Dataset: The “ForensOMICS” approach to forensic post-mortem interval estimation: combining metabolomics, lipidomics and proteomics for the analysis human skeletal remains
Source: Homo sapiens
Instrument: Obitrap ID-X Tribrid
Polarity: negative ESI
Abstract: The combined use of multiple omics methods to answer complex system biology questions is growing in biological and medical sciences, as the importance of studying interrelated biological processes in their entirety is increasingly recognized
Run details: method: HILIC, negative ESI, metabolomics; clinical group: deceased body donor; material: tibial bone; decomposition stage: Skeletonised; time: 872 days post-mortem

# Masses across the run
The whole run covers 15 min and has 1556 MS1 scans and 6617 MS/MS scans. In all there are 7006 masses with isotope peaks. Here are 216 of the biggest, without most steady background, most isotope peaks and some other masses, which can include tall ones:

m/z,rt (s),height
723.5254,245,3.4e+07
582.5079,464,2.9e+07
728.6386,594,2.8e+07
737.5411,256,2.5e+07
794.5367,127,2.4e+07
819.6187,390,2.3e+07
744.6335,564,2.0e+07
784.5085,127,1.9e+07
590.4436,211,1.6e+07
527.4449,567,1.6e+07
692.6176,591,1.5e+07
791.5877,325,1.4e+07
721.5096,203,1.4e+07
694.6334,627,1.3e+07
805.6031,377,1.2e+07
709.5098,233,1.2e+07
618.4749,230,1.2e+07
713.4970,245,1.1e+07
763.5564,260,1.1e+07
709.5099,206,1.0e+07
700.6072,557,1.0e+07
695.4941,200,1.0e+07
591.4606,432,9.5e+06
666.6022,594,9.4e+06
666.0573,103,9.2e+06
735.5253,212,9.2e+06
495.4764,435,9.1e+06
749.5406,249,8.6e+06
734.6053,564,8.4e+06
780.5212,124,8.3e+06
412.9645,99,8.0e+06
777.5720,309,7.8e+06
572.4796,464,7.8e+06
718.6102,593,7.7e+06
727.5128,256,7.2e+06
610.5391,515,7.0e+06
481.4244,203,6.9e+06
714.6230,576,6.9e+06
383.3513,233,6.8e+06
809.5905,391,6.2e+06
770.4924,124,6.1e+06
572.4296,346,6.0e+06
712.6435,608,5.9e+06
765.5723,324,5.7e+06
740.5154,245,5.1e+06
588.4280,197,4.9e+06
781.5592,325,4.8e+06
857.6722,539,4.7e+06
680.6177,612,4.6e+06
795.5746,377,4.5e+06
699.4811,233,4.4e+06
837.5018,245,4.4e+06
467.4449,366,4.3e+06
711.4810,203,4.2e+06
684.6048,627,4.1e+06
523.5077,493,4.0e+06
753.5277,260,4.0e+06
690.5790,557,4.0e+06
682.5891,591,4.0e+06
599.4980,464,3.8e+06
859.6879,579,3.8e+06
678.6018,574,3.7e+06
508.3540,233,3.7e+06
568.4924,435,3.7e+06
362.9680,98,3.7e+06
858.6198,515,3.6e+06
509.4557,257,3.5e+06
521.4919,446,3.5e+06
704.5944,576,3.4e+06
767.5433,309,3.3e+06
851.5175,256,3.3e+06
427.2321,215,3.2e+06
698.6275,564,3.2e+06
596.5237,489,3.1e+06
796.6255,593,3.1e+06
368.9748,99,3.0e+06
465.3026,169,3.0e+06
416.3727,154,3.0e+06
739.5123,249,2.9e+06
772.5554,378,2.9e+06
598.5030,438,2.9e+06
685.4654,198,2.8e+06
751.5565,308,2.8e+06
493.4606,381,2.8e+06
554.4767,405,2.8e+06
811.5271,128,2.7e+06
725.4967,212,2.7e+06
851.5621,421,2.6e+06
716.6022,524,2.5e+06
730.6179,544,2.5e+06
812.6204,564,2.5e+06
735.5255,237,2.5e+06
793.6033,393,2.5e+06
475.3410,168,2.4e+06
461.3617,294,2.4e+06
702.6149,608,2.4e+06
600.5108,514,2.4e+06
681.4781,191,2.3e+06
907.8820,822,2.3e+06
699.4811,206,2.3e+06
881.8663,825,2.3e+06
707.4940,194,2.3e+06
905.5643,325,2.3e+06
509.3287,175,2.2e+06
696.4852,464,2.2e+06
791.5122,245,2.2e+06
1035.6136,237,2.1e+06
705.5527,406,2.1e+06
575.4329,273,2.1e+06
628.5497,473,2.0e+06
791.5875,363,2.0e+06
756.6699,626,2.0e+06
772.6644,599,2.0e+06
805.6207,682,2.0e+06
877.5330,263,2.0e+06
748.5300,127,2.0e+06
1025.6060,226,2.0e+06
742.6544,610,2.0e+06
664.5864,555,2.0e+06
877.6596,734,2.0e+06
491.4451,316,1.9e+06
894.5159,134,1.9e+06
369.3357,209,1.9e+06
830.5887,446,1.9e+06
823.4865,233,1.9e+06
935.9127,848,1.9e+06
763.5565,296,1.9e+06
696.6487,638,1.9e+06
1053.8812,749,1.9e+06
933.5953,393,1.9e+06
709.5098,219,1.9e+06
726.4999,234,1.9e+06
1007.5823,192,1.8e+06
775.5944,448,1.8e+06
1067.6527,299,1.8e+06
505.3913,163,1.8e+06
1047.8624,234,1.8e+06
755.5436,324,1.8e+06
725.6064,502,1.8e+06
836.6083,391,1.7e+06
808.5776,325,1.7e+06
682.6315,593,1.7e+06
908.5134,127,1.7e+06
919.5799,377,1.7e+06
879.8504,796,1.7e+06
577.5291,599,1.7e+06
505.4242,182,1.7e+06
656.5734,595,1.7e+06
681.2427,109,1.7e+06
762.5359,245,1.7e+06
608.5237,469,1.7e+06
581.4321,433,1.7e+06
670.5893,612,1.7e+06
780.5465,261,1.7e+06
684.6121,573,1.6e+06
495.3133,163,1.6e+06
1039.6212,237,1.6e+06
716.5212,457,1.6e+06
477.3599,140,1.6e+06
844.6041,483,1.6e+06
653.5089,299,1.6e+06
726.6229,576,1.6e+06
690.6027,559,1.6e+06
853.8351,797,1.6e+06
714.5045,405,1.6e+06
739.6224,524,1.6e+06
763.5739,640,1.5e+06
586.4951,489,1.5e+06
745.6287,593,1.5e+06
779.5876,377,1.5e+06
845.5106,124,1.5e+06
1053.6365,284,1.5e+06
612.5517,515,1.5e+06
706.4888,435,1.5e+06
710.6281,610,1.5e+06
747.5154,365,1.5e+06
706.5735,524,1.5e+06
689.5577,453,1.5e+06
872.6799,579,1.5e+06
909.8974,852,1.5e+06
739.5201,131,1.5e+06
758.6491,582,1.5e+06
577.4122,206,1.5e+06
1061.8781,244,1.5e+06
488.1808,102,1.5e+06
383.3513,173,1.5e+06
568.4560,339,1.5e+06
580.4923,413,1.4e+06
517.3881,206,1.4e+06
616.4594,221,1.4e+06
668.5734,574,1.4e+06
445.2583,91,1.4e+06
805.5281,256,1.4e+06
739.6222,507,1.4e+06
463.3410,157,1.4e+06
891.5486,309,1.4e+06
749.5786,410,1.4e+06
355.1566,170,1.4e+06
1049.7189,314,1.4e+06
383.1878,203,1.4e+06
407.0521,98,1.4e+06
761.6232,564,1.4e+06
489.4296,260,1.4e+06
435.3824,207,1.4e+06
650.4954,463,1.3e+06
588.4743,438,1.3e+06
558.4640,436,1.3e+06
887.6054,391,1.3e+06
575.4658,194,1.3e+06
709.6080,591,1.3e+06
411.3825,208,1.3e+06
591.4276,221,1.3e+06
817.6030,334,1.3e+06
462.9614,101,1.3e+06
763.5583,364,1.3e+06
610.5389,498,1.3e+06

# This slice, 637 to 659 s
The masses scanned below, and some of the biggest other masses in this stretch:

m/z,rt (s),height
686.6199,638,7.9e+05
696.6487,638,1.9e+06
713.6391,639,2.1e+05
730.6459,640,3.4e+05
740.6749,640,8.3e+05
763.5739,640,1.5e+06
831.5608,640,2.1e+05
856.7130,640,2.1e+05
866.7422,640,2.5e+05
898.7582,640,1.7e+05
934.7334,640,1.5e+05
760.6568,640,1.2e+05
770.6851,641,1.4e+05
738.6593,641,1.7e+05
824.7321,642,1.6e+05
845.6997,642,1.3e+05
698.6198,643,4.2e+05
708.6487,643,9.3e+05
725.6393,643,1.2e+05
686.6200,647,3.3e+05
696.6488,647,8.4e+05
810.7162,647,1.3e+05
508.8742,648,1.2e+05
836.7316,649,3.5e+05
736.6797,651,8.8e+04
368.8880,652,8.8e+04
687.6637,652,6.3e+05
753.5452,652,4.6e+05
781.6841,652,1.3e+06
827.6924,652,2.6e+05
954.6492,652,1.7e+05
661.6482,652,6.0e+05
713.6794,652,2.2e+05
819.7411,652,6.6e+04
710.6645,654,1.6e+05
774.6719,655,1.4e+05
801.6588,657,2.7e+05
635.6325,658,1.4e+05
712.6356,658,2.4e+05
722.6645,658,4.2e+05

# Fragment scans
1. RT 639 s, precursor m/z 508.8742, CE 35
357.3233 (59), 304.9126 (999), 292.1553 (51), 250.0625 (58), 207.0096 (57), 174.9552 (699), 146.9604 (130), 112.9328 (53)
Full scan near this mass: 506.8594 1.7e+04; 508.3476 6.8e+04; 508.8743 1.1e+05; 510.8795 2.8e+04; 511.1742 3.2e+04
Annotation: Reads as inorganic or metal-containing ion.

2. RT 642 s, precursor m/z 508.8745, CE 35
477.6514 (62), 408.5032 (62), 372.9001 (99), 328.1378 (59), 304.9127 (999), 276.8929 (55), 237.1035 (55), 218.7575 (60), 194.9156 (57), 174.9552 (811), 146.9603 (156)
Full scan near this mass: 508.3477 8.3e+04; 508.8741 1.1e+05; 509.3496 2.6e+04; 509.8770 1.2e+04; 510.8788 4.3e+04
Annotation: Reads as inorganic or metal-containing ion.

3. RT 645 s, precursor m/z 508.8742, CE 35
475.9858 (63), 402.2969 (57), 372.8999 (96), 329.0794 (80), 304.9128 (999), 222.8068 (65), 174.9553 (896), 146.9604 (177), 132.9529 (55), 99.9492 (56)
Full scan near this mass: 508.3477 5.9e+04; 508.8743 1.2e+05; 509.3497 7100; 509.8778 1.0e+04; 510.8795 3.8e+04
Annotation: Reads as inorganic or metal-containing ion.

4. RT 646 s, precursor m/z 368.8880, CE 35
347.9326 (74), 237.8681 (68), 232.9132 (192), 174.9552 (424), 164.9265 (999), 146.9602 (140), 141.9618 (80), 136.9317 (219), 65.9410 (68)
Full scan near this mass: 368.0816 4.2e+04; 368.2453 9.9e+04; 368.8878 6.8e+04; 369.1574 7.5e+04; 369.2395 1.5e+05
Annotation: Reads as inorganic or metal-containing ion. The spectrum may be mixed.

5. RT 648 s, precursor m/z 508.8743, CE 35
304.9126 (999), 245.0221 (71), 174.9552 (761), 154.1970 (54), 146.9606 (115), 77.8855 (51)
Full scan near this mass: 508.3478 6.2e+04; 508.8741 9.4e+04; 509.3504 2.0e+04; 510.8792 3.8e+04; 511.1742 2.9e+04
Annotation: Reads as inorganic or metal-containing ion.

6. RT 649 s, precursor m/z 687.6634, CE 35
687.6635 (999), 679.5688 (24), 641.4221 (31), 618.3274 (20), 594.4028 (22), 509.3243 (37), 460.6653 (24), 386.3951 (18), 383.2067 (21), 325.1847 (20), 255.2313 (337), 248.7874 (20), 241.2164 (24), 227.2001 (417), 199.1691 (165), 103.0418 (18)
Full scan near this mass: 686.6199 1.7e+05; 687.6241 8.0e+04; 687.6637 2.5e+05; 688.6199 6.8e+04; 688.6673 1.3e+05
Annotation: Ranked ion formulas (unconfirmed): C46H87O3-, score 0.93. The first would be C46H88O3 as [M-H]-. If C46H87O3-: peaks explained: 255.2313 C16H31O2-, 241.2164 C15H29O2-, 227.2001 C14H27O2-, 199.1691 C12H23O2-.

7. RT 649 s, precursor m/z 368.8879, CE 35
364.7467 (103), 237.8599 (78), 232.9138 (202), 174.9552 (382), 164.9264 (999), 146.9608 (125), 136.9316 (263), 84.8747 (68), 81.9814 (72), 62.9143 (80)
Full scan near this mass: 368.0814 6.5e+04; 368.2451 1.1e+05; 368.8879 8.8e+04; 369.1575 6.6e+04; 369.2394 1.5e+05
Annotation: Reads as inorganic or metal-containing ion. The spectrum may be mixed.

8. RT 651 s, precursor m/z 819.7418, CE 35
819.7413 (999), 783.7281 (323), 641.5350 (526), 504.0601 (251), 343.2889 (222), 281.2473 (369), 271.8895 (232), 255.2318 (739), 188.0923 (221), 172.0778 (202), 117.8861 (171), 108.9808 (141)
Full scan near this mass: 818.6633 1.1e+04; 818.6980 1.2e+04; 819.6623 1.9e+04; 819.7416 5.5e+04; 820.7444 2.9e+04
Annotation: Tentative composition C52H99O6-.

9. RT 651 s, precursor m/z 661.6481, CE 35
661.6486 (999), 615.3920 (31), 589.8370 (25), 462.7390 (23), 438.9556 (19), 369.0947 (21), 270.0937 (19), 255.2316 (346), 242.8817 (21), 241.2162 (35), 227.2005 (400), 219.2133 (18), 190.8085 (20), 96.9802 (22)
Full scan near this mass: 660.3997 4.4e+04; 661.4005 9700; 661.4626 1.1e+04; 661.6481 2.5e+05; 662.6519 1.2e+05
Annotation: Ranked ion formulas (unconfirmed): C44H85O3-, score 0.87. The first would be C44H86O3 as [M-H]-. If C44H85O3-: assigned ions: 255.2316 C16H31O2-, 241.2162 C15H29O2-, 227.2005 C14H27O2-.

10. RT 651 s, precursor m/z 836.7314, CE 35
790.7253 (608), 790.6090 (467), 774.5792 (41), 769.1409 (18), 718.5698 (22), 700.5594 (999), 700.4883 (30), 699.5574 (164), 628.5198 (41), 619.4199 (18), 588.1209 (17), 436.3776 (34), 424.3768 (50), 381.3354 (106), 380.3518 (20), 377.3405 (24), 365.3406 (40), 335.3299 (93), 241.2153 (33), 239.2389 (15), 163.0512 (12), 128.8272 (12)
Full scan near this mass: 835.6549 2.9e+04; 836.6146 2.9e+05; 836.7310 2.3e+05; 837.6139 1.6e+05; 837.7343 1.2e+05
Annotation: Composition C51H98NO7-; not identified further. Some main peaks are unassigned, so the spectrum may be mixed. The spectrum may be mixed.

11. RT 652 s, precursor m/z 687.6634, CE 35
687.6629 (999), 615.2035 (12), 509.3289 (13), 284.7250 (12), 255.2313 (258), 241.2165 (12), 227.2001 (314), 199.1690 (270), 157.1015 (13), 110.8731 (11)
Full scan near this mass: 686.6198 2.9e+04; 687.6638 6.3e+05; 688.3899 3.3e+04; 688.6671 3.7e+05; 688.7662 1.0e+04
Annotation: Formula C46H88O3 ([M-H]-), rings plus double bonds: 3. No structure assigned.
Peak assignments:
157.1015 = C12H13-
199.1690 = C12H23O2-
227.2001 = C14H27O2-
255.2313 = C16H31O2-
687.6629 = precursor

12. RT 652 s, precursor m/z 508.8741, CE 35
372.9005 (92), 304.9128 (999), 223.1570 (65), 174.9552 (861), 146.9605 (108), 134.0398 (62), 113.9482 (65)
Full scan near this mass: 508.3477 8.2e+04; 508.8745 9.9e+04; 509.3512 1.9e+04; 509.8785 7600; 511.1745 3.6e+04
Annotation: Reads as inorganic or metal-containing ion. The spectrum may be mixed.

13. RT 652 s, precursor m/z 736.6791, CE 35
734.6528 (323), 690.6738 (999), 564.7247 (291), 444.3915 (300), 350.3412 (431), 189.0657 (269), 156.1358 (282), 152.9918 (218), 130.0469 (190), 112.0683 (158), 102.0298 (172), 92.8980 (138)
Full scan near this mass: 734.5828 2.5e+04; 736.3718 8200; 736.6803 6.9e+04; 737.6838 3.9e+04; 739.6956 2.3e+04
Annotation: Tentative composition C46H90NO5-. Some main peaks are unassigned, so the spectrum may be mixed.

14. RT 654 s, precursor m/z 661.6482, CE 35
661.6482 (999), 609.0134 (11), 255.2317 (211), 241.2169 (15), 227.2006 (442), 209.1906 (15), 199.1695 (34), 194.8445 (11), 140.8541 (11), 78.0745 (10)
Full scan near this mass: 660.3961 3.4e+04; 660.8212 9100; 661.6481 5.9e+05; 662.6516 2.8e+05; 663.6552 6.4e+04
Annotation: Best formula C44H86O3 as [M-H]-; not identified further.
Peak assignments:
199.1695 = C12H23O2-
227.2006 = C14H27O2-
255.2317 = C16H31O2-
661.6482 = precursor

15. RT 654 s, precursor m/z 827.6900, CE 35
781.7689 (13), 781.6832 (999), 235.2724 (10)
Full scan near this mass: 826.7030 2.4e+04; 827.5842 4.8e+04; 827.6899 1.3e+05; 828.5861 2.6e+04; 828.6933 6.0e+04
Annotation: Tentative composition C56H91O4-.
Peak assignments:
781.6832 = C55H89O2-

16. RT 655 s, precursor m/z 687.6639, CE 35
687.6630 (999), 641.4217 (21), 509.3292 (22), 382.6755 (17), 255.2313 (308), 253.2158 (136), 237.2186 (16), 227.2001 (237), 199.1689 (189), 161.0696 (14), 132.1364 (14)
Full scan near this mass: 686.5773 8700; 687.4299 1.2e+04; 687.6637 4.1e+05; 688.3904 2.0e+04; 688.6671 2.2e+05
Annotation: Formula only (level 4): C46H88O3, [M-H]-.
Peak assignments:
199.1689 = C12H23O2-
227.2001 = C14H27O2-
253.2158 = C16H29O2-
255.2313 = C16H31O2-
687.6630 = precursor

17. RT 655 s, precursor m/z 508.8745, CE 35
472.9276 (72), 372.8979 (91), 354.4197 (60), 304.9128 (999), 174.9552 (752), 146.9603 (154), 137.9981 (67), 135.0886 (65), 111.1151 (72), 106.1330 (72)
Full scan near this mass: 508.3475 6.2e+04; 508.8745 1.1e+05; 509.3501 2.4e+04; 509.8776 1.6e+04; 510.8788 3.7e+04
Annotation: Reads as inorganic or metal-containing ion.

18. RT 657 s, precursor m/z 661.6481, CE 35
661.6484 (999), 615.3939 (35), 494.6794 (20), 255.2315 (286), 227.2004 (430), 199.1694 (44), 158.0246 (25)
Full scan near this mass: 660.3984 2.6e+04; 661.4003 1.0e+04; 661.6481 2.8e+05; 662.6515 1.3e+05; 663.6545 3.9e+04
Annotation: Level 4: C44H86O3 | [M-H]-.
Peak assignments:
199.1694 = C12H23O2-
227.2004 = C14H27O2-
255.2315 = C16H31O2-
661.6484 = precursor

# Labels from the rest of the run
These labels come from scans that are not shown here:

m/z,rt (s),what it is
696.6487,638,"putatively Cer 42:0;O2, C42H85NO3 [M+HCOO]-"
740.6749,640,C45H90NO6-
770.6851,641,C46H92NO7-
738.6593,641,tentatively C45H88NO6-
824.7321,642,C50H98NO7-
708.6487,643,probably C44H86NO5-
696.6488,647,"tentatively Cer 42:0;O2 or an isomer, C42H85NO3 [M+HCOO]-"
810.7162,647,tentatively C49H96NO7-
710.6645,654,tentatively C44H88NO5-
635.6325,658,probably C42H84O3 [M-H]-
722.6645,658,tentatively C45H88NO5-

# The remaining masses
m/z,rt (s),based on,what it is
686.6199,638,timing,probably [M+Cl]- of the molecule that gives 696.6487 (putatively Cer 42:0;O2)
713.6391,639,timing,probably [M+NO3]- of the molecule that gives 696.6487 (putatively Cer 42:0;O2)
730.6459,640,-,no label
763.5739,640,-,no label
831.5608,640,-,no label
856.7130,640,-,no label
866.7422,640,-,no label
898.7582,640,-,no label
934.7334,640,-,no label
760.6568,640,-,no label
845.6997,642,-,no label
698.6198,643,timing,probably [M+Cl]- of the molecule that gives 708.6487 (C43H85NO3)
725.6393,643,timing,probably [M+NO3]- of the molecule that gives 708.6487 (C43H85NO3)
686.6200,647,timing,probably [M+Cl]- of the molecule that gives 696.6488 (tentatively Cer 42:0;O2 or an isomer)
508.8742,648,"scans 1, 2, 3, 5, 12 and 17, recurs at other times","probably an inorganic or metal-containing ion (perhaps background, or a peak's tail)"
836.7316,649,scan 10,probably C51H98NO7- (the spectrum may be mixed)
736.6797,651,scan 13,tentatively C46H90NO5- (the spectrum may be mixed)
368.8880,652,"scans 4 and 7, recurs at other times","probably an inorganic or metal-containing ion (perhaps background, or a peak's tail)"
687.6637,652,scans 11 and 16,probably C46H88O3 [M-H]-
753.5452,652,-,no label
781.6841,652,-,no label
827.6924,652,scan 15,tentatively C56H91O4-
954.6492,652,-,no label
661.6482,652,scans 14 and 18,probably C44H86O3 [M-H]-
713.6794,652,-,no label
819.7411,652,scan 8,tentatively C52H99O6-
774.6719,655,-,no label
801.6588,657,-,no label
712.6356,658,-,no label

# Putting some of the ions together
- At 638 s, 3 masses probably come from one molecule, putatively Cer 42:0;O2 (C42H85NO3): 696.6487 [M+HCOO]-, 686.6199 [M+Cl]- and 713.6391 [M+NO3]-.
- At 643 s, 3 masses probably come from one molecule, C43H85NO3: 708.6487 [M+HCOO]-, 698.6198 [M+Cl]- and 725.6393 [M+NO3]-.
- At 647 s, 2 masses probably come from one molecule, tentatively Cer 42:0;O2 or an isomer (C42H85NO3): 696.6488 [M+HCOO]- and 686.6200 [M+Cl]-.